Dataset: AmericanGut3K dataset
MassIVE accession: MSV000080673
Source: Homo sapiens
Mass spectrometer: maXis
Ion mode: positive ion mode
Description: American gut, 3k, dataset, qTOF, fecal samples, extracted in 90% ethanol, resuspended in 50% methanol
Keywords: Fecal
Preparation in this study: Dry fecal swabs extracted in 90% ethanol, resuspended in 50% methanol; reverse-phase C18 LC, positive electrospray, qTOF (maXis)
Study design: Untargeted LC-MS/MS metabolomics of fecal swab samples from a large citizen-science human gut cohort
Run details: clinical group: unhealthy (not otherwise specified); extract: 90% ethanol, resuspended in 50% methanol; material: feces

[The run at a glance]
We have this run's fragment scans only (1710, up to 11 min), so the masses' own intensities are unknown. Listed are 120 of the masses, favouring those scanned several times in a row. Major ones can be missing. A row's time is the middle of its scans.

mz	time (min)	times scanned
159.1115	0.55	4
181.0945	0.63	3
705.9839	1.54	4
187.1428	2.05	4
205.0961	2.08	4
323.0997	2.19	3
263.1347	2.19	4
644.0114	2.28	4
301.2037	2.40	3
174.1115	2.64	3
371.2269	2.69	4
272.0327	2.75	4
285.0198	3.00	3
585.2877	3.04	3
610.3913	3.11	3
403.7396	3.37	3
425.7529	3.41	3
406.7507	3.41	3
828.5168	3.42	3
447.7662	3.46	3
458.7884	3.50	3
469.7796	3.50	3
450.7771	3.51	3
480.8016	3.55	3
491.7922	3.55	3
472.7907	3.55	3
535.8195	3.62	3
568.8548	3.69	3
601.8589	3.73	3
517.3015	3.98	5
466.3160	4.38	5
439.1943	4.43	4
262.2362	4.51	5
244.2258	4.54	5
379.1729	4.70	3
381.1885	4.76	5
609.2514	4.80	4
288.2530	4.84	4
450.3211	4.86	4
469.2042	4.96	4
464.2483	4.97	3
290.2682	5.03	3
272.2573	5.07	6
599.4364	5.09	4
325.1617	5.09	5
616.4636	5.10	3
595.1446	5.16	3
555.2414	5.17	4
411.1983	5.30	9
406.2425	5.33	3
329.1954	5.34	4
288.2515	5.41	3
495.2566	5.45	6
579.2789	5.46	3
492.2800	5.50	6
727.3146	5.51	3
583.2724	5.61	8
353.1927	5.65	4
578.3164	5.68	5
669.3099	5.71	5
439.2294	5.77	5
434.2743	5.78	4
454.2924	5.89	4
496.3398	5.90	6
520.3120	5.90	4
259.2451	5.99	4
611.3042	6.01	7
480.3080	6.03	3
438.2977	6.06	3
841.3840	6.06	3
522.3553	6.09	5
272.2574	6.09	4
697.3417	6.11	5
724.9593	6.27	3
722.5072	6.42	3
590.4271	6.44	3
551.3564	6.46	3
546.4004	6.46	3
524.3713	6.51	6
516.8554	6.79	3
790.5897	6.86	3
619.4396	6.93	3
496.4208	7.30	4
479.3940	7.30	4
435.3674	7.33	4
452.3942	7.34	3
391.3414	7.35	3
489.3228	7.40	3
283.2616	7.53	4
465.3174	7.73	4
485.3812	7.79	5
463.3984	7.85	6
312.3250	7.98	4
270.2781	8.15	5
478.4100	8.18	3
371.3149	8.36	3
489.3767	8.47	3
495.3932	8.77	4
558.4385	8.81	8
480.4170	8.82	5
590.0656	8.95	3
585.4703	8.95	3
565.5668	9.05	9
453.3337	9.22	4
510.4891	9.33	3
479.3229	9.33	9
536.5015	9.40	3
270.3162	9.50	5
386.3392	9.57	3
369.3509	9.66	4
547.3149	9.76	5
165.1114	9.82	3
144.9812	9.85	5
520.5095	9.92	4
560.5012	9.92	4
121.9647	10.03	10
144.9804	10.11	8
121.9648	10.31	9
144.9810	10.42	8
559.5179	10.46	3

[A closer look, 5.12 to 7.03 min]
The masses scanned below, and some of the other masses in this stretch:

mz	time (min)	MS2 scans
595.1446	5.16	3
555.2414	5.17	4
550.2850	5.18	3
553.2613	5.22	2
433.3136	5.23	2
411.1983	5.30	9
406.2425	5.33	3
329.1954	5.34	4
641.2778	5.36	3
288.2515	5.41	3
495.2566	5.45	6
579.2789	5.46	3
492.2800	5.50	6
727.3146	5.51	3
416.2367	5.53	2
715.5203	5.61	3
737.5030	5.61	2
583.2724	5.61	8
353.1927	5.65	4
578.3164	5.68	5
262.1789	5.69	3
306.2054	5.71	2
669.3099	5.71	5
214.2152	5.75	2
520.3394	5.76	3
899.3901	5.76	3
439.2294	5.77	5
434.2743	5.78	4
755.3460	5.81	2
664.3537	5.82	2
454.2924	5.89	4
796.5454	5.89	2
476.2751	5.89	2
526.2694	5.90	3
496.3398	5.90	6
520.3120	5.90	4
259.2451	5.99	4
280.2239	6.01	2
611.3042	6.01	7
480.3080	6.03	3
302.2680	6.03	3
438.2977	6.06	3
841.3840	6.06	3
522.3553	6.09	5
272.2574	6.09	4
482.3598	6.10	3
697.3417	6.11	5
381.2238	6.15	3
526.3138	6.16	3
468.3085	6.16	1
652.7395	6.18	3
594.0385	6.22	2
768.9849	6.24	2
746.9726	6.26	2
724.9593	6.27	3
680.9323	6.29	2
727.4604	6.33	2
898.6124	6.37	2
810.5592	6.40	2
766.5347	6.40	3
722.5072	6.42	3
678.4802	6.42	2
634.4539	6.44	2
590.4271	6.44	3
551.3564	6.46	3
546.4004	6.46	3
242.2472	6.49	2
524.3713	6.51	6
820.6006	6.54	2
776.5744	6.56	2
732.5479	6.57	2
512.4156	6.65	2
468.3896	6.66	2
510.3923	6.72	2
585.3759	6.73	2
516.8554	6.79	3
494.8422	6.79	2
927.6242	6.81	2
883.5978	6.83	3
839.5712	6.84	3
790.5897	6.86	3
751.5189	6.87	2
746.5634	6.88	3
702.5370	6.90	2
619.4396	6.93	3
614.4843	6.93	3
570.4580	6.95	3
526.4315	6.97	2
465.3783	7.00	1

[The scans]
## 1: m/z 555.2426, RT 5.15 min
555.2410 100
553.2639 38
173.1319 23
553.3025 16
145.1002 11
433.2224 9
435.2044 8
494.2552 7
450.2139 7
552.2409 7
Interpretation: Ion formula probably C25H40NaO12+. This scan alone may not settle the call.

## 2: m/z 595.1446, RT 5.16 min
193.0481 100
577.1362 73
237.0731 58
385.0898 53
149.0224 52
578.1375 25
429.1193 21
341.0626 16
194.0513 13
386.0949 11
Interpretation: Tentatively O=C(O)c1ccc(C(=O)OCCOC(=O)c2ccc(C(=O)OCCOC(=O)c3ccc(C(=O)OCCO)cc3)cc2)cc1 (C30H26O13, [M+H]+). Confidence 0.60.
Peak assignments:
  149.0224 C8H5O3+
  193.0481 C10H9O4+
  341.0626 C18H13O7+
  385.0898 C20H17O8+
  429.1193 C22H21O9+ loss of C8H6O4
  577.1362 C30H25O12+ loss of H2O
Candidates for C30H26O13 [M+H]+, with the chance of each:
  O=C(O)c1ccc(C(=O)OCCOC(=O)c2ccc(C(=O)OCCOC(=O)c3ccc(C(=O)OCCO)cc3)cc2)cc1 (60%)
  other (40%)

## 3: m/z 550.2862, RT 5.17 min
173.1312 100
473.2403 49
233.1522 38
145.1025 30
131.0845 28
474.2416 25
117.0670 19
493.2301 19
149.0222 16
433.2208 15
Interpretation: Ion formula probably C25H44NO12+. This scan alone may not settle the call. Confidence 0.81.
Peak assignments:
  131.0845 C10H11+
  149.0222 C8H5O3+
  173.1312 C13H17+
  233.1522 C15H21O2+
  433.2208 C24H33O7+

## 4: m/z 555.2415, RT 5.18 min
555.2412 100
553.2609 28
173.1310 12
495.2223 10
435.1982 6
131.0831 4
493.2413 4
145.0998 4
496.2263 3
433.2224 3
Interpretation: Ion formula probably C25H40NaO12+. Another ion of the same compound would help confirm this. Confidence 0.78.
Peak assignments:
  173.1310 C13H17+
  433.2224 C24H33O7+
  493.2413 C24H38NaO9+ loss of CH2O3
  555.2412 C25H40NaO12+ (precursor)

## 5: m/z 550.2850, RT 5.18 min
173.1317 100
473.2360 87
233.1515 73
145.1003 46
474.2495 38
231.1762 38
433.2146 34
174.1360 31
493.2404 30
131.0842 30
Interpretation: Ion formula probably C25H44NO12+. This scan alone may not settle the call.

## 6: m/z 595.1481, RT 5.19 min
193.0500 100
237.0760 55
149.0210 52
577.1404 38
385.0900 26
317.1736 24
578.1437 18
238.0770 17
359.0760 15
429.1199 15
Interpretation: Ion formula probably C30H27O13+. This scan alone may not settle the call. Confidence 0.87.
Peak assignments:
  193.0500 C10H9O4+
  237.0760 C12H13O5+
  359.0760 C18H15O8+
  385.0900 C20H17O8+
  429.1199 C22H21O9+ loss of C8H6O4
Candidates for C30H26O13 [M+H]+, with the chance of each:
  O=C(O)c1ccc(C(=O)OCCOC(=O)c2ccc(C(=O)OCCOC(=O)c3ccc(C(=O)OCCO)cc3)cc2)cc1 (35%)
  O=C(O)c1ccc(C(=O)OCCOCCOCCOC(=O)c2ccc(C(=O)OC(=O)c3cccc(C(=O)O)c3)cc2)cc1 (3%)
  other (62%)

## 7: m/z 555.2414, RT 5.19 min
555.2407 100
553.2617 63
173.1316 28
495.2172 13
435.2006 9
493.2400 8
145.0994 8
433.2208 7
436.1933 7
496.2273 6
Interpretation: Ion formula probably C25H40NaO12+. Another ion of the same compound would help confirm this. Confidence 0.73.
Peak assignments:
  173.1316 C13H17+
  493.2400 C24H38NaO9+ loss of CH2O3
  495.2172 C23H36NaO10+ loss of C2H4O2
  555.2407 C25H40NaO12+ (precursor)

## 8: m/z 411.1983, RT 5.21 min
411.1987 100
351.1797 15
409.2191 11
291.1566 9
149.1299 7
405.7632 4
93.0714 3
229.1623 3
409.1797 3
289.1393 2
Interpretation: Ion formula probably C19H32NaO8+.

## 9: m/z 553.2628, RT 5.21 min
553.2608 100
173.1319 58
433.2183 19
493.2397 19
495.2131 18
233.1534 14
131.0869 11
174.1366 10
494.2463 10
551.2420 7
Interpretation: Ion formula probably C26H42NaO11+. This scan alone may not settle the call. Confidence 0.86.
Peak assignments:
  173.1319 C13H17+
  233.1534 C15H21O2+
  493.2397 C24H38NaO9+ loss of C2H4O2
  494.2463 C24H39NaO9+•
  553.2608 C26H42NaO11+ (precursor)

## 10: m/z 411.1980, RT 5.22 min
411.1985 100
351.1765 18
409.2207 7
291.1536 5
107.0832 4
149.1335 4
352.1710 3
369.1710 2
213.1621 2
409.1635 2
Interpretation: Ion formula probably C19H32NaO8+. Confidence 0.57.
Peak assignments:
  351.1765 C17H28NaO6+ loss of C2H4O2
  411.1985 C19H32NaO8+ (precursor)

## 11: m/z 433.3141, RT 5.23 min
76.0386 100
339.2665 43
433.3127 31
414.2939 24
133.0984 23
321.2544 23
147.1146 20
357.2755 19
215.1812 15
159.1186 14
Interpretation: Small ions: 76.0386 C2H6NO2+.

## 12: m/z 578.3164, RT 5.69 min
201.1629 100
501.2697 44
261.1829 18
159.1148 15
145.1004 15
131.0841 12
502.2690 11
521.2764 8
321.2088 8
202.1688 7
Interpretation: Ion formula probably C27H48NO12+. Confidence 0.67.
Peak assignments:
  145.1004 C11H13+
  201.1629 C15H21+
  261.1829 C17H25O2+
  501.2697 C25H41O10+ loss of C2H7NO2

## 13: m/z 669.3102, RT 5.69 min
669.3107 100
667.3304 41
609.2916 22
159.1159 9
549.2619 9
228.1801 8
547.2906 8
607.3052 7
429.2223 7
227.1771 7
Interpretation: Ion formula probably C31H50NaO14+. This scan alone may not settle the call.

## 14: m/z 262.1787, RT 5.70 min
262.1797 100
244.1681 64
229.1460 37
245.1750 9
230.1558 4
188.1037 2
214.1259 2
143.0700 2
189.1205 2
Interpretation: Likely formula C16H23NO2 ([M+H]+, ion C16H24NO2+). This scan alone may not settle the call. Confidence 0.78.
Peak assignments:
  229.1460 C15H19NO+•
  244.1681 C16H22NO+ loss of H2O
  262.1797 C16H24NO2+ (precursor)

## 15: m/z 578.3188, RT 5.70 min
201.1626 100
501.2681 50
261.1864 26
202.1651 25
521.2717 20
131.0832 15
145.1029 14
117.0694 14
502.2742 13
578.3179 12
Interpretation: Ion formula probably C27H48NO12+. This scan alone may not settle the call. Confidence 0.86.
Peak assignments:
  117.0694 C9H9+
  201.1626 C15H21+
  501.2681 C25H41O10+ loss of C2H7NO2
  578.3179 C27H48NO12+ (precursor)

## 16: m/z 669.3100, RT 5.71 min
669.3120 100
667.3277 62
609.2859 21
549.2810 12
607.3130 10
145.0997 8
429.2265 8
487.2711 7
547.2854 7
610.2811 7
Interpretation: Ion formula probably C31H50NaO14+. This scan alone may not settle the call.

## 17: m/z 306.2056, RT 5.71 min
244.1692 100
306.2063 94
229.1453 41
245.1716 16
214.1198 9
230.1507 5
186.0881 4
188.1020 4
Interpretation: Likely formula C18H27NO3 ([M+H]+, ion C18H28NO3+). Confidence 0.82.
Peak assignments:
  229.1453 C15H19NO+•
  244.1692 C16H22NO+ loss of C2H6O2
  306.2063 C18H28NO3+ (precursor)

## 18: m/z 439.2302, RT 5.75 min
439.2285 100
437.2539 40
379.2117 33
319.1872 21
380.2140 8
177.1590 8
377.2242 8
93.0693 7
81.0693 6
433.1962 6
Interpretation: Ion formula probably C21H36NaO8+.

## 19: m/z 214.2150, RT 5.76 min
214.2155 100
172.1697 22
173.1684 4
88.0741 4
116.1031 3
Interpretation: Ion formula probably C13H28NO+. This scan alone may not settle the call. Confidence 0.67.
Peak assignments:
  172.1697 C10H22NO+ loss of C3H6
  214.2155 C13H28NO+ (precursor)
Candidates for C13H27NO [M+H]+, with the chance of each:
  8-methyl-N-propan-2-ylnonanamide, CC(C)CCCCCCC(=O)NC(C)C (11%)
  N-propan-2-yldecanamide, CCCCCCCCCC(=O)NC(C)C (8%)
  other (81%)

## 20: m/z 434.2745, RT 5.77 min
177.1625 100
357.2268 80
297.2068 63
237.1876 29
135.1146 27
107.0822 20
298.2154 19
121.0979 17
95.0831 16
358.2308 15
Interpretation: Likely formula C21H36O8 ([M+NH4]+, ion C21H40NO8+). This scan alone may not settle the call. Confidence 0.92.
Peak assignments:
  177.1625 C13H21+
  297.2068 C17H29O4+ loss of C4H11NO4
  298.2154 C20H28NO+
  357.2268 C19H33O6+ loss of C2H7NO2
Candidates for C21H36O8 [M+NH4]+, with the chance of each:
  [7-acetyloxy-4,4-bis(3-acetyloxypropyl)heptyl] acetate, CC(=O)OCCCC(CCCOC(C)=O)(CCCOC(C)=O)CCCOC(C)=O (18%)
  [(2S,3S,4R)-2,3,4-triacetyloxytridecyl] acetate, CCCCCCCCCC(OC(C)=O)C(OC(C)=O)C(COC(C)=O)OC(C)=O (3%)
  other (79%)

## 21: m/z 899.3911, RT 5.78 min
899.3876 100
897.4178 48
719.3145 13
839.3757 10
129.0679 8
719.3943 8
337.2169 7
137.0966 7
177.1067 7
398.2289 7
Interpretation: Ion formula probably C41H64NaO20+. This scan alone may not settle the call.

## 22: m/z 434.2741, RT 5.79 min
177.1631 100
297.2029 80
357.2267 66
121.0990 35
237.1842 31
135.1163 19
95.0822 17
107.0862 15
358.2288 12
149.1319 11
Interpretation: Likely formula C21H36O8 ([M+NH4]+, ion C21H40NO8+). This scan alone may not settle the call. Confidence 0.92.
Peak assignments:
  107.0862 C8H11+
  135.1163 C10H15+
  149.1319 C11H17+
  177.1631 C13H21+
  237.1842 C15H25O2+ loss of C6H15NO6
  357.2267 C19H33O6+ loss of C2H7NO2
Candidates for C21H36O8 [M+NH4]+, with the chance of each:
  [7-acetyloxy-4,4-bis(3-acetyloxypropyl)heptyl] acetate, CC(=O)OCCCC(CCCOC(C)=O)(CCCOC(C)=O)CCCOC(C)=O (18%)
  [(2S,3S,4R)-2,3,4-triacetyloxytridecyl] acetate, CCCCCCCCCC(OC(C)=O)C(OC(C)=O)C(COC(C)=O)OC(C)=O (3%)
  other (79%)

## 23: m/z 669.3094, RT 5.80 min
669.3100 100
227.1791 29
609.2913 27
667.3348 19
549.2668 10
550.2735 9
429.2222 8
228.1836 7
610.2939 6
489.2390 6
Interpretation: Ion formula probably C31H50NaO14+. Confidence 0.71.
Peak assignments:
  227.1791 C17H23+
  429.2222 C23H34NaO6+
  609.2913 C31H45O12+
  669.3100 C31H50NaO14+ (precursor)

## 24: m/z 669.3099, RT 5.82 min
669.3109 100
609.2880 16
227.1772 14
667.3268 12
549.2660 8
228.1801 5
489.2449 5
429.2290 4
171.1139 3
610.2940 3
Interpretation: Ion formula probably C31H50NaO14+. Confidence 0.71.
Peak assignments:
  489.2449 C25H38NaO8+ loss of C6H12O6
  609.2880 C29H46NaO12+ loss of C2H4O2
  669.3109 C31H50NaO14+ (precursor)

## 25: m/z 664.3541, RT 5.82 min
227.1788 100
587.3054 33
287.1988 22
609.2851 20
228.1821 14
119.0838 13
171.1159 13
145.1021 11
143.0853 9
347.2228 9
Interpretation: Ion formula probably C31H54NO14+. Another ion of the same compound would help confirm this. Confidence 0.81.
Peak assignments:
  143.0853 C11H11+
  171.1159 C13H15+
  227.1788 C17H23+
  287.1988 C19H27O2+
  347.2228 C21H31O4+
  587.3054 C29H47O12+ loss of C2H7NO2

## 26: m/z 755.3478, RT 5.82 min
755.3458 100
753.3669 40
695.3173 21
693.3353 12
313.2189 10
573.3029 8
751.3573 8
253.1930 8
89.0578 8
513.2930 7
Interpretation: Ion formula probably C35H56NaO16+. Another ion of the same compound would help confirm this.

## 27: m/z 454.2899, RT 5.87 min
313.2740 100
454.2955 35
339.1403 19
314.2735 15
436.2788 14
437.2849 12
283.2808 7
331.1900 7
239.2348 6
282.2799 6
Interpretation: Fragments are those of a lysophosphatidylethanolamine. Mass fits LPE 16:0, C21H44NO7P, as [M+H]+. The spectrum gives chain length, not branching or attachment site.
Peak assignments:
  282.2799 C18H36NO+ loss of C3H9O6P
  313.2740 C19H37O3+ loss of C2H8NO4P
  436.2788 C21H43NO6P+ loss of H2O
  454.2955 C21H45NO7P+ (precursor)

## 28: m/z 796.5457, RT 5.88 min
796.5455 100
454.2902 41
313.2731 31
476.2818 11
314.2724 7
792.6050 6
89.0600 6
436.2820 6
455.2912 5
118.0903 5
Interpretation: Tentatively the lipid PC 34:2;O (C42H80NO9P, [M+Na]+). Another ion of the same compound would help confirm this. Confidence 0.66.
Peak assignments:
  313.2731 C19H37O3+
  454.2902 C21H45NO7P+
  796.5455 C42H80NNaO9P+ (precursor)

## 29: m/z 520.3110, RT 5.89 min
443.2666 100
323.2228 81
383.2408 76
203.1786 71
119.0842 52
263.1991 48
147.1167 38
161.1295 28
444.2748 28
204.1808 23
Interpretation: Ion formula probably C25H46NO10+. This scan alone may not settle the call. Confidence 0.81.
Peak assignments:
  147.1167 C11H15+
  203.1786 C15H23+
  263.1991 C17H27O2+
  323.2228 C19H31O4+ loss of C6H15NO6
  383.2408 C21H35O6+ loss of C4H11NO4

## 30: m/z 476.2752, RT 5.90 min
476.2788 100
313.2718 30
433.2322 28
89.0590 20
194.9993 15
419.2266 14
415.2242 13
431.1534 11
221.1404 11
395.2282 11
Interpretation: Comes out with scan 27, and together they fit one molecule, C21H44NO7P, as [M+H]+ there and [M+Na]+ here. Going by this scan only: Small ions: 89.0590 C4H9O2+. Formula candidates: C23H43NO7P+, score 0.12.

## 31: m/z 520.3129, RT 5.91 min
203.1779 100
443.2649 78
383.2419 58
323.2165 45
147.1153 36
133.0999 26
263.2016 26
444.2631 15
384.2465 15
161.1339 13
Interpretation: Ion formula probably C25H46NO10+. This scan alone may not settle the call. Confidence 0.81.
Peak assignments:
  133.0999 C10H13+
  203.1779 C15H23+
  263.2016 C17H27O2+
  383.2419 C21H35O6+ loss of C4H11NO4
  443.2649 C23H39O8+ loss of C2H7NO2

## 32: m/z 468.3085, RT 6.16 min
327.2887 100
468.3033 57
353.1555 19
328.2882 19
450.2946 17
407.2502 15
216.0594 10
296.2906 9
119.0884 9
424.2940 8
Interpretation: [M+H]+ of LPE 17:0, C22H46NO7P (rule-based lipid annotation).
Peak assignments:
  327.2887 C20H39O3+ loss of C2H8NO4P
  450.2946 C22H45NO6P+ loss of H2O
  468.3033 C22H47NO7P+ (precursor)

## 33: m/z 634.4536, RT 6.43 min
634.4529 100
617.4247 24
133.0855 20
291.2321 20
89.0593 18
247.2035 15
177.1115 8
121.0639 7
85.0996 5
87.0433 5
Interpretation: [M+NH4]+ of C33H60O10: Nonoxynol-9, CCCCCCCCCc1ccc(OCCOCCOCCOCCOCCOCCOCCOCCOCCO)cc1, or an isomer much like it. Confidence 0.95.
Peak assignments:
  87.0433 C4H7O2+
  89.0593 C4H9O2+
  121.0639 C8H9O+
  133.0855 C6H13O3+
  291.2321 C19H31O2+
  617.4247 C33H61O10+ loss of NH3
  634.4529 C33H64NO10+ (precursor)
Candidates for C33H60O10 [M+NH4]+, with the chance of each:
  Nonoxynol-9, CCCCCCCCCc1ccc(OCCOCCOCCOCCOCCOCCOCCOCCOCCO)cc1 (28%)
  CCCCCCC(C)(C)c1ccc(OCCOCCOCCOCCOCCOCCOCCOCCOCCO)cc1 (7%)
  CCC(C)CC(C)(CC)c1ccc(OCCOCCOCCOCCOCCOCCOCCOCCOCCO)cc1 (3%)
  other (62%)

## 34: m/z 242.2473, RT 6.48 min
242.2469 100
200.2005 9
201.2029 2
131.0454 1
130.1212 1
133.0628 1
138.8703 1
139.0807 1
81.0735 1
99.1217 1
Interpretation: Likely formula C15H31NO ([M+H]+, ion C15H32NO+). Confidence 0.94.
Peak assignments:
  200.2005 C12H26NO+ loss of C3H6
  242.2469 C15H32NO+ (precursor)
Candidates for C15H31NO [M+H]+, with the chance of each:
  N-propyldodecanamide, CCCCCCCCCCCC(=O)NCCC (29%)
  other (71%)

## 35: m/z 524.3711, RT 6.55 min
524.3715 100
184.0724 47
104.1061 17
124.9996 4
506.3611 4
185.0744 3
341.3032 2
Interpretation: Lipid: LPC 18:0 (C26H54NO7P, [M+H]+).
Peak assignments:
  104.1061 C5H14NO+
  124.9996 C2H6O4P+
  184.0724 C5H15NO4P+
  341.3032 C21H41O3+ loss of C5H14NO4P
  506.3611 C26H53NO6P+ loss of H2O
  524.3715 C26H55NO7P+ (precursor)

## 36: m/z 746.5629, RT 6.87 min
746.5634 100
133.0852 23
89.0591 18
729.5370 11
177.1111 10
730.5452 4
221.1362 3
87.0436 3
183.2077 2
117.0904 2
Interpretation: Likely formula C37H76O13 ([M+NH4]+, ion C37H80NO13+). Confidence 0.96. Likely class: Organooxygen compounds.
Peak assignments:
  87.0436 C4H7O2+
  89.0591 C4H9O2+
  117.0904 C6H13O2+
  133.0852 C6H13O3+
  729.5370 C37H77O13+ loss of NH3
  746.5634 C37H80NO13+ (precursor)
Candidates for C37H76O13 [M+NH4]+, with the chance of each:
  CCCCCCCCCCCCCOCCOCCOCCOCCOCCOCCOCCOCCOCCOCCOCCOCCO (34%)
  CC(C)CCCCCCCCCCOCCOCCOCCOCCOCCOCCOCCOCCOCCOCCOCCOCCO (6%)
  other (60%)

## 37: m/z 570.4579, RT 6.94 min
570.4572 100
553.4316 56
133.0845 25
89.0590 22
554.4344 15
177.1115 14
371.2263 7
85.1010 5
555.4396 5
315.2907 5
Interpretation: Likely formula C29H60O9 ([M+NH4]+, ion C29H64NO9+). Confidence 0.97. Likely class: Organooxygen compounds.
Peak assignments:
  85.1010 C6H13+
  89.0590 C4H9O2+
  371.2263 C16H35O9+ loss of C13H29N
  553.4316 C29H61O9+ loss of NH3
  570.4572 C29H64NO9+ (precursor)
Candidates for C29H60O9 [M+NH4]+, with the chance of each:
  CCCCCCCCCCCCCOCCOCCOCCOCCOCCOCCOCCOCCO (33%)
  CC(C)CCCCCCCCCCOCCOCCOCCOCCOCCOCCOCCOCCO (7%)
  other (60%)

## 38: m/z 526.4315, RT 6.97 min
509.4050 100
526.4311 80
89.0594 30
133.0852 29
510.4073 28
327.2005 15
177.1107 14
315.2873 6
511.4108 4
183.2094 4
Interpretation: Likely formula C27H56O8 ([M+NH4]+, ion C27H60NO8+). Confidence 0.92.
Peak assignments:
  183.2094 C13H27+
  327.2005 C14H31O8+ loss of C13H29N
  509.4050 C27H57O8+ loss of NH3
  526.4311 C27H60NO8+ (precursor)
Candidates for C27H56O8 [M+NH4]+, with the chance of each:
  CCCCCCCCCCCCCOCCOCCOCCOCCOCCOCCOCCO (23%)
  CC(C)CCCCCCCCCCOCCOCCOCCOCCOCCOCCOCCO (16%)
  other (61%)

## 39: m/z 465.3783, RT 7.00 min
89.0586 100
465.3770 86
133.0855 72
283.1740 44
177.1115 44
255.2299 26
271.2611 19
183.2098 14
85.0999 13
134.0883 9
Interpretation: Likely formula C25H52O7 ([M+H]+, ion C25H53O7+). Confidence 0.98. Likely class: Organooxygen compounds.
Peak assignments:
  183.2098 C13H27+
  255.2299 C16H31O2+
  271.2611 C17H35O2+ loss of C8H18O5
  283.1740 C12H27O7+ loss of C13H26
  465.3770 C25H53O7+ (precursor)
Candidates for C25H52O7 [M+H]+, with the chance of each:
  CCCCCCCCCCCCCOCCOCCOCCOCCOCCOCCO (26%)
  CC(C)CCCCCCCCCCOCCOCCOCCOCCOCCOCCO (4%)
  other (70%)

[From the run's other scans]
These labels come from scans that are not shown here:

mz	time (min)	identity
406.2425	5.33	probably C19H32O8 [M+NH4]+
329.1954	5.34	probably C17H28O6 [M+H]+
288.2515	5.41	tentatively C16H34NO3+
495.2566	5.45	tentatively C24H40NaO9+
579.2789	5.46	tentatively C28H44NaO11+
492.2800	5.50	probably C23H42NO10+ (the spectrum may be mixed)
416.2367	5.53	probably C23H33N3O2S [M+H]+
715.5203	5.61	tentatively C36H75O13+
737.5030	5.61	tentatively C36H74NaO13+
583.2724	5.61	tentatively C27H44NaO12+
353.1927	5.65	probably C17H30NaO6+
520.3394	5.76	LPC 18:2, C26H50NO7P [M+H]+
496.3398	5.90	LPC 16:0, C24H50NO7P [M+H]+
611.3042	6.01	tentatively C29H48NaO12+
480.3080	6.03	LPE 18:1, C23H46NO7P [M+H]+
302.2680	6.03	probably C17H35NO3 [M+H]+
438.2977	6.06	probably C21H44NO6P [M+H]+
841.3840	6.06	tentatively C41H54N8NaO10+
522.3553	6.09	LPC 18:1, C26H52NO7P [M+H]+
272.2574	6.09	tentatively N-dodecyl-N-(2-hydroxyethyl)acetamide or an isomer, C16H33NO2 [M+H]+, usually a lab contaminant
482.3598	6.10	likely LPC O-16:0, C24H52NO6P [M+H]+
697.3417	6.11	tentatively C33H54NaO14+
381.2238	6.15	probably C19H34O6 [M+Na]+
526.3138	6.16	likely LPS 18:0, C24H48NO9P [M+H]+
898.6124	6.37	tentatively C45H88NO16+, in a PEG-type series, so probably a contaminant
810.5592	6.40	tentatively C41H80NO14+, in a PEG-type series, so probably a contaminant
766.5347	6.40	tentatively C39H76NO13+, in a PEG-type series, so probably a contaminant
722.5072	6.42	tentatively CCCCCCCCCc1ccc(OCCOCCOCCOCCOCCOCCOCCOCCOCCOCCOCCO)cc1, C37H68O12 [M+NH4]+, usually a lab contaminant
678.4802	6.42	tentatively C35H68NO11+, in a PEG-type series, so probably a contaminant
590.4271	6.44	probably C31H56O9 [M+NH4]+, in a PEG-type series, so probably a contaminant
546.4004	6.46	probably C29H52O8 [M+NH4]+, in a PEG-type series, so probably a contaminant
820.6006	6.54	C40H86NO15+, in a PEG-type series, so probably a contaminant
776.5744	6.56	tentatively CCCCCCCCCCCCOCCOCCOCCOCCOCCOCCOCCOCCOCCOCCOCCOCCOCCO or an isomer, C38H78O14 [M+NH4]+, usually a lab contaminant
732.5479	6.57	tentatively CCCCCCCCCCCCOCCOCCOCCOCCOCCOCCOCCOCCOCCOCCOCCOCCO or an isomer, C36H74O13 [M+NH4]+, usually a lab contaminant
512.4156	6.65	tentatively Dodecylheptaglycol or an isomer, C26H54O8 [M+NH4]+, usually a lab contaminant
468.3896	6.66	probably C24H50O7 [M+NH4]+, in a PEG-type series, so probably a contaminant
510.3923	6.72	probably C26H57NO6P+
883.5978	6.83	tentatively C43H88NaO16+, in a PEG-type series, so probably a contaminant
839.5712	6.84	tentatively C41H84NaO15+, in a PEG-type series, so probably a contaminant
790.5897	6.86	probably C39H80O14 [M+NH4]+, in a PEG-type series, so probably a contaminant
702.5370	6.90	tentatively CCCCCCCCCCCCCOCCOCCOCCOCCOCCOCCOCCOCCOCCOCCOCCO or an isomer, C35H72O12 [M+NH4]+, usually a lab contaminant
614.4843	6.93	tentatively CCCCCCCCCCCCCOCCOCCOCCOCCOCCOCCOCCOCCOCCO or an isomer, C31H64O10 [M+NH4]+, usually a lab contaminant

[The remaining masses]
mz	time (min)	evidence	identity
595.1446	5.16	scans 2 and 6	tentatively O=C(O)c1ccc(C(=O)OCCOC(=O)c2ccc(C(=O)OCCOC(=O)c3ccc(C(=O)OCCO)cc3)cc2)cc1, C30H26O13 [M+H]+, usually a lab contaminant
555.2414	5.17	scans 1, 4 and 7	tentatively C25H40NaO12+
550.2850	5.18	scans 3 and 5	tentatively C25H44NO12+
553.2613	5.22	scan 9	tentatively C26H42NaO11+
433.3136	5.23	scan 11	not assigned
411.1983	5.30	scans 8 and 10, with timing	probably [M+Na]+ of the molecule that gives 406.2425 (C19H32O8)
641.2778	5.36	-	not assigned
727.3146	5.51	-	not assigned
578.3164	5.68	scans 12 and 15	tentatively C27H48NO12+
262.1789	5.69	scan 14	probably C16H23NO2 [M+H]+
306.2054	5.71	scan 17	probably C18H27NO3 [M+H]+
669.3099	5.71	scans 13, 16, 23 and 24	tentatively C31H50NaO14+
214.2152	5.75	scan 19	tentatively C13H28NO+
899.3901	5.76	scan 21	tentatively C41H64NaO20+
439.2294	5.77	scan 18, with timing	probably [M+Na]+ of the molecule that gives 434.2743 (C21H36O8)
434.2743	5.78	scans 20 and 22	probably C21H36O8 [M+NH4]+
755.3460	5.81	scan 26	tentatively C35H56NaO16+
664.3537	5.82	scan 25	tentatively C31H54NO14+
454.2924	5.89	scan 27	LPE 16:0, C21H44NO7P [M+H]+
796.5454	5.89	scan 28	tentatively PC 34:2;O, C42H80NO9P [M+Na]+
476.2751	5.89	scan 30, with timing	probably [M+Na]+ of the molecule that gives 454.2924 (LPE 16:0)
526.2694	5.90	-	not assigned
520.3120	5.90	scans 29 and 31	tentatively C25H46NO10+
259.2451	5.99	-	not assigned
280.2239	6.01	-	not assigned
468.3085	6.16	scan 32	LPE 17:0, C22H46NO7P [M+H]+
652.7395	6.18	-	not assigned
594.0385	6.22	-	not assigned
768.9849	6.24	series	probably an ethoxylated polymer, one of a series with steps of C2H4O
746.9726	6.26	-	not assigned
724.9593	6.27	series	probably an ethoxylated polymer, one of a series with steps of C2H4O
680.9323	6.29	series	probably an ethoxylated polymer, one of a series with steps of C2H4O
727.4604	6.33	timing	probably [M+Na]+ of the molecule that gives 722.5072 (C37H68O12), usually a lab contaminant
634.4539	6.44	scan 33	Nonoxynol-9 or an isomer, C33H60O10 [M+NH4]+, usually a lab contaminant
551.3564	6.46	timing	probably [M+Na]+ of the molecule that gives 546.4004 (C29H52O8), in a PEG-type series, so probably a contaminant
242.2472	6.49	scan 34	probably C15H31NO [M+H]+
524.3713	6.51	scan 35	LPC 18:0, C26H54NO7P [M+H]+
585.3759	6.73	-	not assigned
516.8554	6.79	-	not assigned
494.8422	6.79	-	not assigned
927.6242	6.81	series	probably an ethoxylated polymer, one of a series with steps of C2H4O
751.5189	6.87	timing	probably [M+Na]+ of the molecule that gives 746.5634 (C37H76O13), in a PEG-type series, so probably a contaminant
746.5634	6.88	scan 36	probably C37H76O13 [M+NH4]+, in a PEG-type series, so probably a contaminant
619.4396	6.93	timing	probably [M+Na]+ of the molecule that gives 614.4843 (tentatively CCCCCCCCCCCCCOCCOCCOCCOCCOCCOCCOCCOCCOCCO or an isomer), usually a lab contaminant
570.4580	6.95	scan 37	probably C29H60O9 [M+NH4]+, in a PEG-type series, so probably a contaminant
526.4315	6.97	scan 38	probably C27H56O8 [M+NH4]+, in a PEG-type series, so probably a contaminant
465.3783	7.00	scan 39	probably C25H52O7 [M+H]+, in a PEG-type series, so probably a contaminant

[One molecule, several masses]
- At 5.33 min, 2 masses probably come from one molecule, C19H32O8: 406.2425 [M+NH4]+ and 411.1983 [M+Na]+.
- At 5.78 min, 2 masses probably come from one molecule, C21H36O8: 434.2743 [M+NH4]+ and 439.2294 [M+Na]+.
- At 5.89 min, 2 masses probably come from one molecule, LPE 16:0 (C21H44NO7P): 454.2924 [M+H]+ and 476.2751 [M+Na]+.
- At 6.42 min, 2 masses probably come from one molecule, tentatively CCCCCCCCCc1ccc(OCCOCCOCCOCCOCCOCCOCCOCCOCCOCCOCCO)cc1 (C37H68O12), usually a lab contaminant: 722.5072 [M+NH4]+ and 727.4604 [M+Na]+.
- At 6.46 min, 2 masses probably come from one molecule, C29H52O8, in a PEG-type series, so probably a contaminant: 546.4004 [M+NH4]+ and 551.3564 [M+Na]+.
- At 6.88 min, 2 masses probably come from one molecule, C37H76O13, in a PEG-type series, so probably a contaminant: 746.5634 [M+NH4]+ and 751.5189 [M+Na]+.
- At 6.93 min, 2 masses probably come from one molecule, tentatively CCCCCCCCCCCCCOCCOCCOCCOCCOCCOCCOCCOCCOCCO or an isomer (C31H64O10), usually a lab contaminant: 614.4843 [M+NH4]+ and 619.4396 [M+Na]+.